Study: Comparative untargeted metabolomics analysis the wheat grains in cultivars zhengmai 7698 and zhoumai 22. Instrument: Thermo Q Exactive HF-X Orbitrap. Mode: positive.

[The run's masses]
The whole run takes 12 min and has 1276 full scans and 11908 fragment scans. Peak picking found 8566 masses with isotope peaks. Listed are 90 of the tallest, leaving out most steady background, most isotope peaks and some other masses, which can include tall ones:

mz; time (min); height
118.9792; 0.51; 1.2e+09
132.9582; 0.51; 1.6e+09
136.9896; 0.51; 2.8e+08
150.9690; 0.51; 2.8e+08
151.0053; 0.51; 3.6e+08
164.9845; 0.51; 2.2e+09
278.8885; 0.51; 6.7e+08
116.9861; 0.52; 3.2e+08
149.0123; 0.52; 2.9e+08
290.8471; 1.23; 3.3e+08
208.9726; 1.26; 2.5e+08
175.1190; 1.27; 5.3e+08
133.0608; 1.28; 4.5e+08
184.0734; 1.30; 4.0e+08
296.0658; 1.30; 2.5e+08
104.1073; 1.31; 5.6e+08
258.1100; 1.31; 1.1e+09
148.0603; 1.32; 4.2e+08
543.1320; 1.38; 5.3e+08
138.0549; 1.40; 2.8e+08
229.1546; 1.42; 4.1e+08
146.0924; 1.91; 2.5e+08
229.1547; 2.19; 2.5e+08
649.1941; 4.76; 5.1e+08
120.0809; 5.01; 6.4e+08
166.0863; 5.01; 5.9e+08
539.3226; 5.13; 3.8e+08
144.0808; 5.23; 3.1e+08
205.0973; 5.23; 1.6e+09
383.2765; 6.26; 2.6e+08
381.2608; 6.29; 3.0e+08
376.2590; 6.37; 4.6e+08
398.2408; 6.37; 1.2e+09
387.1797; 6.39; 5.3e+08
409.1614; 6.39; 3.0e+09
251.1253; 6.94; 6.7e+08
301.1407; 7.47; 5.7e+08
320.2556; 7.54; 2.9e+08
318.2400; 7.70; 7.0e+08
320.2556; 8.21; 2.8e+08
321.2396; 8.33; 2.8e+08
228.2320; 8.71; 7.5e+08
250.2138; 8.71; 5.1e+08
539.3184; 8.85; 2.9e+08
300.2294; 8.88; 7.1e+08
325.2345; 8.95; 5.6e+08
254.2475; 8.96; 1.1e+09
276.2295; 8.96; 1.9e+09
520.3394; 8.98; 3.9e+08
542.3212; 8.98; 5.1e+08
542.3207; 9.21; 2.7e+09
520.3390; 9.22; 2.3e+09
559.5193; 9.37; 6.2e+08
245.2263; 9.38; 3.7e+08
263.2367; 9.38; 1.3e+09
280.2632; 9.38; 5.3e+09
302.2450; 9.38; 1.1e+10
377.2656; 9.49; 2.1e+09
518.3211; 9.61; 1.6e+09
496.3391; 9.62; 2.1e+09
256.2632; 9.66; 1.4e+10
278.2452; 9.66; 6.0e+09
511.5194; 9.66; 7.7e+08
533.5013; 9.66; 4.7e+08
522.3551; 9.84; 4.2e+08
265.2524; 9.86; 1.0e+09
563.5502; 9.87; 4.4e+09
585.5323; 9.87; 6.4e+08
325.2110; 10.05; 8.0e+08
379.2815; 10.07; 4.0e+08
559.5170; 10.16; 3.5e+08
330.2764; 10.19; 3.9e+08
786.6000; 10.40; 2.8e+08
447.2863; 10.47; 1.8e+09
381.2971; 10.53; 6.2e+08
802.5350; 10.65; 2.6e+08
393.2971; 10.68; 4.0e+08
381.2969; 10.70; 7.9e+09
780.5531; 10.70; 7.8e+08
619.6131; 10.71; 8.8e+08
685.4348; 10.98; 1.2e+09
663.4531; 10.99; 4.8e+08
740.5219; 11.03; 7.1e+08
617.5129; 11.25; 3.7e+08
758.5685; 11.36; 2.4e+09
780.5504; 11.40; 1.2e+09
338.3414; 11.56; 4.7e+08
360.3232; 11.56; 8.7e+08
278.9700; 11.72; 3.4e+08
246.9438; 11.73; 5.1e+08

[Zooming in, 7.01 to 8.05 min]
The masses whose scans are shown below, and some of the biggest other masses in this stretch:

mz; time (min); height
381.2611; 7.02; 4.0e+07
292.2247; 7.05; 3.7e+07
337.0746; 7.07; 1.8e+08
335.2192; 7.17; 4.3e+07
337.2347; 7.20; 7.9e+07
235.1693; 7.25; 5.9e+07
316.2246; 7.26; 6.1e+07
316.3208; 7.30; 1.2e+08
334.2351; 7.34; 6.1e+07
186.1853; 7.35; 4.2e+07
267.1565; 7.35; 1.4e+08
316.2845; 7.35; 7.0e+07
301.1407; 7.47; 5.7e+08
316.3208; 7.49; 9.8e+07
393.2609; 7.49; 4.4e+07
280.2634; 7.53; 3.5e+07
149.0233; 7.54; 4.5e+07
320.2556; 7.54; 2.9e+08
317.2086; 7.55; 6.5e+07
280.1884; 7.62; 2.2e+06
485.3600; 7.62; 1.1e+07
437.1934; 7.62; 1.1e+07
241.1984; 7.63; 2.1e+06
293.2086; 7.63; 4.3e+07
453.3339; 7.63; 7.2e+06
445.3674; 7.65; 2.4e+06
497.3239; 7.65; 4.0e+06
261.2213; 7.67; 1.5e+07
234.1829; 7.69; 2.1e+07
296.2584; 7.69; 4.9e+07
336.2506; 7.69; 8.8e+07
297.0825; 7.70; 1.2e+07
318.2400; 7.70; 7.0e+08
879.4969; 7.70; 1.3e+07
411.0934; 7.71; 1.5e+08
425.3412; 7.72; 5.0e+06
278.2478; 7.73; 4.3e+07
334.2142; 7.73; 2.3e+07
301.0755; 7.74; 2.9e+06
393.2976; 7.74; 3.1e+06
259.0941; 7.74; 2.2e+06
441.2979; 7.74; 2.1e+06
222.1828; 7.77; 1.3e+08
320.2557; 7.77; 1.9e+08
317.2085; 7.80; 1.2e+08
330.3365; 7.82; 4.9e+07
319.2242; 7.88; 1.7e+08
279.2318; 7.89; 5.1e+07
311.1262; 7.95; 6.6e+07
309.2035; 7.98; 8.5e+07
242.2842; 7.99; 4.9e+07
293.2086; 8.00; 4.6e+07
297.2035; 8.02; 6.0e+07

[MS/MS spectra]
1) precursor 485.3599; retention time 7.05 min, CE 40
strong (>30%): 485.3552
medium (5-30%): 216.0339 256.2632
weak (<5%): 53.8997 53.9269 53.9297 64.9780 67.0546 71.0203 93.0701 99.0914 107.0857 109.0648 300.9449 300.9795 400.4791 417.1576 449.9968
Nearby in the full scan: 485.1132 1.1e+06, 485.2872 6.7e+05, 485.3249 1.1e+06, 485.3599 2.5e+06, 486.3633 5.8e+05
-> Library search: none. No formula scored well. Low-mass fragments fit 107.0857 C8H11+, 99.0914 C5H11N2+, 93.0701 C7H9+, 67.0546 C5H7+. The spectrum may be mixed.

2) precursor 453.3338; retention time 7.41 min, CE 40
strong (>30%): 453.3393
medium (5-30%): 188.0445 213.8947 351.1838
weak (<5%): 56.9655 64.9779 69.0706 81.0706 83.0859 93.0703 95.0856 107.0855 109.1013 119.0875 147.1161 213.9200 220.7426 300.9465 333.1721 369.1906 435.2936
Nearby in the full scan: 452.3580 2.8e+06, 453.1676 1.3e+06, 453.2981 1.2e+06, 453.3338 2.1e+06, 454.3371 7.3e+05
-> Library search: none. No formula scored well. Low-mass fragments fit 109.1013 C8H13+, 107.0855 C8H11+, 95.0856 C7H11+, 93.0703 C7H9+, 83.0859 C6H11+, 81.0706 C6H9+, 69.0706 C5H9+. The spectrum may be mixed.

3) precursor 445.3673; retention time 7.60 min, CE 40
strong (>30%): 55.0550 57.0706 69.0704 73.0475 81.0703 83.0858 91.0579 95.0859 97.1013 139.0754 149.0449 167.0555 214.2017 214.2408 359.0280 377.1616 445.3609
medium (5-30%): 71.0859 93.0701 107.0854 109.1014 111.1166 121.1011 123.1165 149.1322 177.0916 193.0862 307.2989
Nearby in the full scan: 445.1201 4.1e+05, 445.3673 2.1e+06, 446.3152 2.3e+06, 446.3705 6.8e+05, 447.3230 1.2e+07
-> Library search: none. No formula scored well. Low-mass fragments fit 149.1322 C11H17+, 123.1165 C9H15+, 121.1011 C9H13+, 111.1166 C8H15+, 109.1014 C8H13+, 107.0854 C8H11+, 97.1013 C7H13+, 95.0859 C7H11+, 93.0701 C7H9+, 83.0858 C6H11+, 81.0703 C6H9+, 71.0859 C5H11+, 69.0704 C5H9+, 57.0706 C4H9+, 55.0550 C4H7+.

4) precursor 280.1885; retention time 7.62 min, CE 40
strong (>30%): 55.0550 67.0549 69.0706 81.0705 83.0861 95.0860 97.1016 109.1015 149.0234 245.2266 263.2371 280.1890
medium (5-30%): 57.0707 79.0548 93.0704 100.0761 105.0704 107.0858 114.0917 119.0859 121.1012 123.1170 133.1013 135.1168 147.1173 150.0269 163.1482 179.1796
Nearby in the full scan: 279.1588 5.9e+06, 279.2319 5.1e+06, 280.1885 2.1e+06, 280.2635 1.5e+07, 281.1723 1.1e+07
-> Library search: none. No formula scored well. Low-mass fragments fit 123.1170 C9H15+, 114.0917 C6H12NO+, 109.1015 C8H13+, 100.0761 C5H10NO+, 97.1016 C7H13+, 95.0860 C7H11+, 83.0861 C6H11+, 81.0705 C6H9+, 79.0548 C6H7+, 69.0706 C5H9+, 67.0549 C5H7+, 57.0707 C4H9+, 55.0550 C4H7+. The spectrum may be mixed.

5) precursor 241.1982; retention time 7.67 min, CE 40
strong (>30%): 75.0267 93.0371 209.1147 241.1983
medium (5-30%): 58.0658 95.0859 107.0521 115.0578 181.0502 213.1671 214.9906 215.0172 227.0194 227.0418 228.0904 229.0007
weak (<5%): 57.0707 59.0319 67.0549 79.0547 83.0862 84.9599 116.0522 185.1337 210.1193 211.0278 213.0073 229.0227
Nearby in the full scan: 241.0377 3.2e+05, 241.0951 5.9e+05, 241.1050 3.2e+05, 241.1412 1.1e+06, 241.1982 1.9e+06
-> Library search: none. No formula scored well. Low-mass fragments fit 95.0859 C7H11+. The spectrum may be mixed.

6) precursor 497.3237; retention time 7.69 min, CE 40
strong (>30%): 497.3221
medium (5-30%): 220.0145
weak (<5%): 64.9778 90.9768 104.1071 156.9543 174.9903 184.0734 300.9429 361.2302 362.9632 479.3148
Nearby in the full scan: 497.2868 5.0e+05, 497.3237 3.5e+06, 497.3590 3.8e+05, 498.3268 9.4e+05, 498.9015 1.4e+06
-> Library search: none. No formula scored well. Losses from the precursor: H2O to 479.3148. Low-mass fragments fit 104.1071 C5H14NO+. Often a marker: 104.1071 (choline); isomers are possible.

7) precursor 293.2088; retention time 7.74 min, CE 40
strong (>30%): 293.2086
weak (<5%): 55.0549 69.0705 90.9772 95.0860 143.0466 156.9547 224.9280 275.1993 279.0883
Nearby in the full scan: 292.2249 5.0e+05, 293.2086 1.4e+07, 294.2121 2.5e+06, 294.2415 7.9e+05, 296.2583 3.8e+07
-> Best ion formula, uncertain: C16H30NaO3+. This ion alone may not settle the call.

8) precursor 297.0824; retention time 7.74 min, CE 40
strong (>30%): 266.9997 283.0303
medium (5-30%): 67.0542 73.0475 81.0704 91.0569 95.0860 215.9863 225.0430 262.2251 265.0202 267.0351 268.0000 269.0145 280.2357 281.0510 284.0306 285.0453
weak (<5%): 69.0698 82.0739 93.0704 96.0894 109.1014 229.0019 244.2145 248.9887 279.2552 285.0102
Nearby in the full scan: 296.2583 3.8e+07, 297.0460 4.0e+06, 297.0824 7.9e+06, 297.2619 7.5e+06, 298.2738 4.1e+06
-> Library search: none. No formula scored well. Low-mass fragments fit 95.0860 C7H11+, 81.0704 C6H9+, 67.0542 C5H7+. The spectrum may be mixed.

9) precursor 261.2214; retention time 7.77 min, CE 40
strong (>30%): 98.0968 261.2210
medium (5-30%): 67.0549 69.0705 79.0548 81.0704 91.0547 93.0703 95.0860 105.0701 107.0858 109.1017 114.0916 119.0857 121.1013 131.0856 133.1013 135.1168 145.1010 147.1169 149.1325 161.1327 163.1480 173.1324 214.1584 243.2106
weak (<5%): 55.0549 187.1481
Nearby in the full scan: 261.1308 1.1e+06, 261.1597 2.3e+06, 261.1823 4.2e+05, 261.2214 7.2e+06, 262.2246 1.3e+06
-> Composition C18H29O+; not identified further.
Peak formulas, by exact mass: 55.0549 C4H7+; 67.0549 C5H7+ (loss of C13H22O); 69.0705 C5H9+ (loss of C13H20O); 79.0548 C6H7+ (loss of C12H22O); 81.0704 C6H9+ (loss of C12H20O); 91.0547 C7H7+ (loss of C11H22O); 93.0703 C7H9+ (loss of C11H20O); 95.0860 C7H11+ (loss of C11H18O); 105.0701 C8H9+ (loss of C10H20O); 107.0858 C8H11+ (loss of C10H18O); 109.1017 C8H13+ (loss of C10H16O); 119.0857 C9H11+ (loss of C9H18O); 121.1013 C9H13+ (loss of C9H16O); 131.0856 C10H11+ (loss of C8H18O); 133.1013 C10H13+ (loss of C8H16O); 135.1168 C10H15+ (loss of C8H14O); 145.1010 C11H13+ (loss of C7H16O); 147.1169 C11H15+ (loss of C7H14O); 149.1325 C11H17+ (loss of C7H12O); 161.1327 C12H17+ (loss of C6H12O); 163.1480 C12H19+ (loss of C6H10O); 173.1324 C13H17+ (loss of C5H12O); 187.1481 C14H19+ (loss of C4H10O); 243.2106 C18H27+ (loss of H2O); 261.2210 precursor

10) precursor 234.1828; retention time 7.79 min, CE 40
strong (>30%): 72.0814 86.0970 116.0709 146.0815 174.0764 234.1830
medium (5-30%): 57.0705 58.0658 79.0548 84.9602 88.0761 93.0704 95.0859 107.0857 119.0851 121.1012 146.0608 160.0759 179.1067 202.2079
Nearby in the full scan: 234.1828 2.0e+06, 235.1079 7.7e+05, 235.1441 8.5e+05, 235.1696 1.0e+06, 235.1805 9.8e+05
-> Composition C13H25NNaO+; not identified further. This ion alone may not settle the call.

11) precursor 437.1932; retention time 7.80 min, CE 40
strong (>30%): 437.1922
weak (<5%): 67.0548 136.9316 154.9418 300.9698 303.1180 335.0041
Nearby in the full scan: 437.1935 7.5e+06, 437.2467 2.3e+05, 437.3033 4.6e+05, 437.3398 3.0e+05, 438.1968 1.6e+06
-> Best ion formula, uncertain: C24H30NaO6+. This scan alone may not settle the call.

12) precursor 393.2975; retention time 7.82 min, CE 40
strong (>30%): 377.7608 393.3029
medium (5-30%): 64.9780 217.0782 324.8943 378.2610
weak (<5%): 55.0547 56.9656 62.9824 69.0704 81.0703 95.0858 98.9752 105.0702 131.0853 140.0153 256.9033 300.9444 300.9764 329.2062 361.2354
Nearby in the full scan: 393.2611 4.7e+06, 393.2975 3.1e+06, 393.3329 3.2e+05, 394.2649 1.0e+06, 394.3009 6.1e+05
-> Best ion formula, uncertain: C22H42NaO4+. This spectrum alone may not be enough to confirm it. The spectrum may be mixed.

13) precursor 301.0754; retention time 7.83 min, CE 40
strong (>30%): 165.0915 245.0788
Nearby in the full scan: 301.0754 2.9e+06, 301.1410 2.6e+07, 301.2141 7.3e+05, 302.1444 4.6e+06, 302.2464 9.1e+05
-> Best ion formula, uncertain: C18H15NaOP+. This ion alone may not settle the call. The spectrum may be mixed.

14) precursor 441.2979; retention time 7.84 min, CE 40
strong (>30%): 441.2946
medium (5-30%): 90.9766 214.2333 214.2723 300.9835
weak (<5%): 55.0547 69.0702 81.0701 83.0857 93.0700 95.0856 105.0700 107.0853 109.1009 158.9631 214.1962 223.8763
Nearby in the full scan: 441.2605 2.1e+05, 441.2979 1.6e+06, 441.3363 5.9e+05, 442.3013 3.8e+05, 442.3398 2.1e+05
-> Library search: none. No formula scored well. Low-mass fragments fit 109.1009 C8H13+, 107.0853 C8H11+, 105.0700 C8H9+, 95.0856 C7H11+, 93.0700 C7H9+, 83.0857 C6H11+, 81.0701 C6H9+, 69.0702 C5H9+, 55.0547 C4H7+.

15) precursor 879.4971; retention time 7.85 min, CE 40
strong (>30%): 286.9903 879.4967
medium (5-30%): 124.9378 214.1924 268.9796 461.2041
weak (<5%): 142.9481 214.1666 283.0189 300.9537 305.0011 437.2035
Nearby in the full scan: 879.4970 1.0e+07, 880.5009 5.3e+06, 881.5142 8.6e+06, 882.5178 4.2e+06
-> Likely formula C45H77O13P ([M+Na]+, ion C45H77NaO13P+). Likely class: Glycerophospholipids. This scan alone may not settle the call.
Peak formulas, by exact mass: 283.0189 C6H13NaO9P+; 879.4967 precursor

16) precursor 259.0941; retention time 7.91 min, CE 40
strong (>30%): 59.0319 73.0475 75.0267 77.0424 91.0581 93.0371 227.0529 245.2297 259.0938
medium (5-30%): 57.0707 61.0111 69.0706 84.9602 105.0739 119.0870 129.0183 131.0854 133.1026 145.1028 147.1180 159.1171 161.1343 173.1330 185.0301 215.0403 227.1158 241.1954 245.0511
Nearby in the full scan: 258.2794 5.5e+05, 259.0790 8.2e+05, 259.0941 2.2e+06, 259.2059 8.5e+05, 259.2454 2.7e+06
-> Best ion formula, uncertain: C13H16NaO4+. This spectrum alone may not be enough to confirm it. Much of the strong signal is not assigned to this ion. The spectrum may be mixed.

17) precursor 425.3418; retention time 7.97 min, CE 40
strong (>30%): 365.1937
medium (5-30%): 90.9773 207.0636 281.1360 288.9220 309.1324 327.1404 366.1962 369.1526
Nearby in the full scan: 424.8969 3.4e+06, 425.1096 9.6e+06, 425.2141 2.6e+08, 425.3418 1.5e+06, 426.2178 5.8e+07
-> Best ion formula, uncertain: C29H45O2+. This scan alone may not settle the call. The spectrum may be mixed.

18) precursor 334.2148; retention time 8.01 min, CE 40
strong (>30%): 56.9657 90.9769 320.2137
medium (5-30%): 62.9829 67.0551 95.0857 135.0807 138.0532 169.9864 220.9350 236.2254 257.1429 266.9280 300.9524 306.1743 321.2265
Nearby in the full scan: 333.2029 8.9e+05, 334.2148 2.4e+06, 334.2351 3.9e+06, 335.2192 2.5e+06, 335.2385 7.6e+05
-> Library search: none. No formula scored well. Low-mass fragments fit 135.0807 C9H11O+, 95.0857 C7H11+, 67.0551 C5H7+. The spectrum may be mixed.

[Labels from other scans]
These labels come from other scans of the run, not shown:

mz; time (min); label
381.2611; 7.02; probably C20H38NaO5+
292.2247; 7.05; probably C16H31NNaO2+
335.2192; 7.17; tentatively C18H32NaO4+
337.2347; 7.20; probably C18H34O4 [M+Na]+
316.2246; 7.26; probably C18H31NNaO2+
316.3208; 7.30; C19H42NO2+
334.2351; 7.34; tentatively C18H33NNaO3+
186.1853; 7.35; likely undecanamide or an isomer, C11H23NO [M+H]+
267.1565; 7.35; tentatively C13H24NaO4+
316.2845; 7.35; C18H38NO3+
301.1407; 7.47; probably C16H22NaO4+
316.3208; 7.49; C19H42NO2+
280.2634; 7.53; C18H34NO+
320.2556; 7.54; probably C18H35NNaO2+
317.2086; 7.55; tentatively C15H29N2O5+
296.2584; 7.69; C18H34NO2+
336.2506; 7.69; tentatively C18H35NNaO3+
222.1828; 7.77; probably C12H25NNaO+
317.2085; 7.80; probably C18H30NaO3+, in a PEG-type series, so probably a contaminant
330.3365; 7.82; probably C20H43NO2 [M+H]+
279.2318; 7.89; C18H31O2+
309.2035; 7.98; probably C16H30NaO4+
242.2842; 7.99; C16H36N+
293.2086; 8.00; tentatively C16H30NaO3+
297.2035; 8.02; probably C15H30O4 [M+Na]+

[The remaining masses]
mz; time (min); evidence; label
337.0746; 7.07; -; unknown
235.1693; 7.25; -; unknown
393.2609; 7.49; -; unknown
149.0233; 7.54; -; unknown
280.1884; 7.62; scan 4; unknown
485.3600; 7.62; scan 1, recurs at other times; unknown (perhaps background, or a peak's tail)
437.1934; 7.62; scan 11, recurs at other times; tentatively C24H30NaO6+ (perhaps background, or a peak's tail)
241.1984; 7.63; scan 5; unknown
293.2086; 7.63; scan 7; tentatively C16H30NaO3+
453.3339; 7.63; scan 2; unknown
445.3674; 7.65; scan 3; unknown
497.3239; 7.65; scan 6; unknown
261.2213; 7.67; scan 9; C18H29O+
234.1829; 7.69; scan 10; probably C13H25NNaO+
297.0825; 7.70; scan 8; unknown
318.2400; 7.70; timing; probably [M+Na]+ of the molecule that gives 296.2584 (C18H33NO2)
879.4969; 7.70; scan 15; probably C45H77O13P [M+Na]+
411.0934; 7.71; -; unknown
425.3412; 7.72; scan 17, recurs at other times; tentatively C29H45O2+ (the spectrum may be mixed) (perhaps background, or a peak's tail)
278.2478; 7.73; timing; probably [M+H-H2O]+ of the molecule that gives 296.2584 (C18H33NO2)
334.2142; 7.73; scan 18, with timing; probably [M+K]+ of the molecule that gives 296.2584 (C18H33NO2)
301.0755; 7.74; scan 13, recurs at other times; tentatively C18H15NaOP+ (the spectrum may be mixed) (perhaps background, or a peak's tail)
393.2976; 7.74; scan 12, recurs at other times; tentatively C22H42NaO4+ (the spectrum may be mixed) (perhaps background, or a peak's tail)
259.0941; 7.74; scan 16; tentatively C13H16NaO4+ (the spectrum may be mixed)
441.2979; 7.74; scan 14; unknown
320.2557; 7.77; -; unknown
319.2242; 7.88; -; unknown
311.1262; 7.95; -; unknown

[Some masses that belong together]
- At 7.69 min, 4 masses probably come from one molecule, C18H33NO2: 296.2584 [M+H]+, 318.2400 [M+Na]+, 334.2142 [M+K]+ and 278.2478 [M+H-H2O]+.